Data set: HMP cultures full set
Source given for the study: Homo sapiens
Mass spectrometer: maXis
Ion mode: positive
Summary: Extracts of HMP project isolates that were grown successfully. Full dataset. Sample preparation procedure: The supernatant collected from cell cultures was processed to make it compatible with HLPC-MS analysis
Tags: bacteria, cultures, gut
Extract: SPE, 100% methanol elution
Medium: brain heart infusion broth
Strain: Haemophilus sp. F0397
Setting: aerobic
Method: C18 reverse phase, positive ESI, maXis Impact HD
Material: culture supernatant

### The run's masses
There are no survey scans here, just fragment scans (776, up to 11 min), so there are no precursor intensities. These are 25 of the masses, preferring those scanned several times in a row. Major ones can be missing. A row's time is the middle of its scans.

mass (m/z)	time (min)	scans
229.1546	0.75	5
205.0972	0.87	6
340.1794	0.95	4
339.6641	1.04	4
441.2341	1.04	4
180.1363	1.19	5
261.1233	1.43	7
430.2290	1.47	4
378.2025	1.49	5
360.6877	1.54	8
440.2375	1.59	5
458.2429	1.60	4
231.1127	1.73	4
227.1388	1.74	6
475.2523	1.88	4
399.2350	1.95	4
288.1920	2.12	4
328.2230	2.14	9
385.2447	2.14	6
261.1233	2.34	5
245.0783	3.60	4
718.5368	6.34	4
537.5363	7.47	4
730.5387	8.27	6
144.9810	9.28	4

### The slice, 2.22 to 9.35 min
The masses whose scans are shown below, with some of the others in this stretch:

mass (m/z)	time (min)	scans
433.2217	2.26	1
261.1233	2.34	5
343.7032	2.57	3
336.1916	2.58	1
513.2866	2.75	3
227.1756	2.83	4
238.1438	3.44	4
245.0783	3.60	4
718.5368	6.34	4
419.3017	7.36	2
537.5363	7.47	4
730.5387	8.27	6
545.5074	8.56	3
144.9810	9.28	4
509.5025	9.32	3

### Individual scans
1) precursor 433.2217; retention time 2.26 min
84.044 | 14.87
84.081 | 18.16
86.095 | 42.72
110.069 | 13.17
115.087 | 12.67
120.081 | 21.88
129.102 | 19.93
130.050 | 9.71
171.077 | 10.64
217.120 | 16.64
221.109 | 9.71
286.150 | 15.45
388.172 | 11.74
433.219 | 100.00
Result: Ion formula probably C20H29N6O5+. This scan alone may not settle the call. Confidence 0.68.
Chance of each structure: N=C(N)NCCCC(NC(=O)C1CCC(=O)N1)C(=O)NC(Cc1ccccc1)C(=O)O as [M+H]+ (in silico) (0.09); Glu-Arg-Phe, NC(N)=NCCCC(NC(=O)C(N)CCC(=O)O)C(=O)NC(Cc1ccccc1)C(=O)O as [M+H-H2O]+ (0.03); none of these (0.88)
Fragment ions: m/z 84.044 C4H6NO+; m/z 84.081 C5H10N+; m/z 86.095 C5H12N+; m/z 115.087 C5H11N2O+; m/z 129.102 C6H13N2O+; m/z 130.050 C5H8NO3+; m/z 171.077 C10H9N3+•; m/z 286.150 C11H20N5O4+; m/z 388.172 C19H24N4O5+•; m/z 433.219 C20H29N6O5+ (precursor)

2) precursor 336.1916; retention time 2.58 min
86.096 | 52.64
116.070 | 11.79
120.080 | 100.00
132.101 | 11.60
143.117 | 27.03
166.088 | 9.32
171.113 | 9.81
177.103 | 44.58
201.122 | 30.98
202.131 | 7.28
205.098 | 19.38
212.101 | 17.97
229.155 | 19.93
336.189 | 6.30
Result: [M+H]+ of C17H25N3O4; a weak lead is Gly-Leu-Phe, CC(C)CC(NC(=O)CN)C(=O)NC(Cc1ccccc1)C(=O)O or something close to it. Confidence 0.51.
Chance of each structure for C17H25N3O4 [M+H]+: Gly-Leu-Phe, CC(C)CC(NC(=O)CN)C(=O)NC(Cc1ccccc1)C(=O)O (0.28); Gly-Phe-Leu, CC(C)CC(NC(=O)C(Cc1ccccc1)NC(=O)CN)C(=O)O (0.05); Gly-Phe-Ile, CCC(C)C(NC(=O)C(Cc1ccccc1)NC(=O)CN)C(=O)O (0.05); Gly-Ile-Phe, CCC(C)C(NC(=O)CN)C(=O)NC(Cc1ccccc1)C(=O)O (0.05); none of these (0.57)
Fragment ions: m/z 86.096 C5H12N+; m/z 116.070 C5H10NO2+; m/z 132.101 C6H14NO2+; m/z 143.117 C7H15N2O+; m/z 171.113 C8H15N2O2+; m/z 201.122 C9H17N2O3+; m/z 212.101 C9H14N3O3+; m/z 229.155 C11H21N2O3+; m/z 336.189 C17H26N3O4+ (precursor)

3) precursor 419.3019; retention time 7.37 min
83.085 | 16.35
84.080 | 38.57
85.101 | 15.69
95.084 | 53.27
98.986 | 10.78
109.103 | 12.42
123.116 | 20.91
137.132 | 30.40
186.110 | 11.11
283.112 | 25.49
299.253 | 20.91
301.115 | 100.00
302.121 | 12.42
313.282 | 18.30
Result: Small ions: 137.132 C10H17+, 123.116 C9H15+, 85.101 C6H13+, 84.080 C5H10N+, 83.085 C6H11+. Possible markers: 84.080 (lysine or pipecolate immonium). No formula scored well. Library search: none.

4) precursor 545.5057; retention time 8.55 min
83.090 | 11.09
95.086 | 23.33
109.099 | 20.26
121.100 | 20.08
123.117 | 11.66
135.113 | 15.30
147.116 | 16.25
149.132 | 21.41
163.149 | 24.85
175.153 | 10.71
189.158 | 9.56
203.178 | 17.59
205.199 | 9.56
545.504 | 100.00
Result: Ion formula probably C40H65+.

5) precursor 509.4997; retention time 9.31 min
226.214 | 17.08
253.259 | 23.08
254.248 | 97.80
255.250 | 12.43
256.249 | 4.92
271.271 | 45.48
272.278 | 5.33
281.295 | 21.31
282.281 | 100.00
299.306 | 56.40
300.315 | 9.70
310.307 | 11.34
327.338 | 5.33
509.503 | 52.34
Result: Ion formula probably C32H65N2O2+. This scan alone may not settle the call.

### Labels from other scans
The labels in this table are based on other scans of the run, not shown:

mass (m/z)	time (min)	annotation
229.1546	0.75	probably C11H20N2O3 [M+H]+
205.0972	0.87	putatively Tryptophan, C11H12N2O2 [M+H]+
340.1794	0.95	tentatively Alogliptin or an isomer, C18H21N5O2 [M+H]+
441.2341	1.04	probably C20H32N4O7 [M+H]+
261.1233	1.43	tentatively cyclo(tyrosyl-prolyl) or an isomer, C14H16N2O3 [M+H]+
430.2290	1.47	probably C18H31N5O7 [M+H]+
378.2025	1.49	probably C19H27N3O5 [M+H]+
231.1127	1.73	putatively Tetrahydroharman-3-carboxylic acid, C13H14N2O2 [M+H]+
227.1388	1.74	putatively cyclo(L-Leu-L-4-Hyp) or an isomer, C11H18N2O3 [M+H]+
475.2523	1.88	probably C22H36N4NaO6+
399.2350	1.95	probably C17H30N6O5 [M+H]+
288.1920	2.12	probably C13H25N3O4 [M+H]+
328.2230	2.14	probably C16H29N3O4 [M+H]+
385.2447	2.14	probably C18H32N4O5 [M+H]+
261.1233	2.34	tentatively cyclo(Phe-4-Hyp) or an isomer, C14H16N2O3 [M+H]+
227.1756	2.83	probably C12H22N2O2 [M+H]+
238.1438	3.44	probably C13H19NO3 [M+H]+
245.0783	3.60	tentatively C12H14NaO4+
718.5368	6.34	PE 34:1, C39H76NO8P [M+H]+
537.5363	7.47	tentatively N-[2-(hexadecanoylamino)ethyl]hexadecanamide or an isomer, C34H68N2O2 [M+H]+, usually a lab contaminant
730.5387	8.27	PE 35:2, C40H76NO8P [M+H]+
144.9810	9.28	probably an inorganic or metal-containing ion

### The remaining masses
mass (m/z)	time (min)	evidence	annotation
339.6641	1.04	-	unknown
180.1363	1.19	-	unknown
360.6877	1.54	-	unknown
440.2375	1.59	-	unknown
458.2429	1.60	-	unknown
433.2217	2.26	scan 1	tentatively C20H29N6O5+
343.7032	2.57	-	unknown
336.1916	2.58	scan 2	tentatively Gly-Leu-Phe or an isomer, C17H25N3O4 [M+H]+
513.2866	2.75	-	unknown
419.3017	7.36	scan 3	unknown
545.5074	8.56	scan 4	tentatively C40H65+
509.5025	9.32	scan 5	tentatively C32H65N2O2+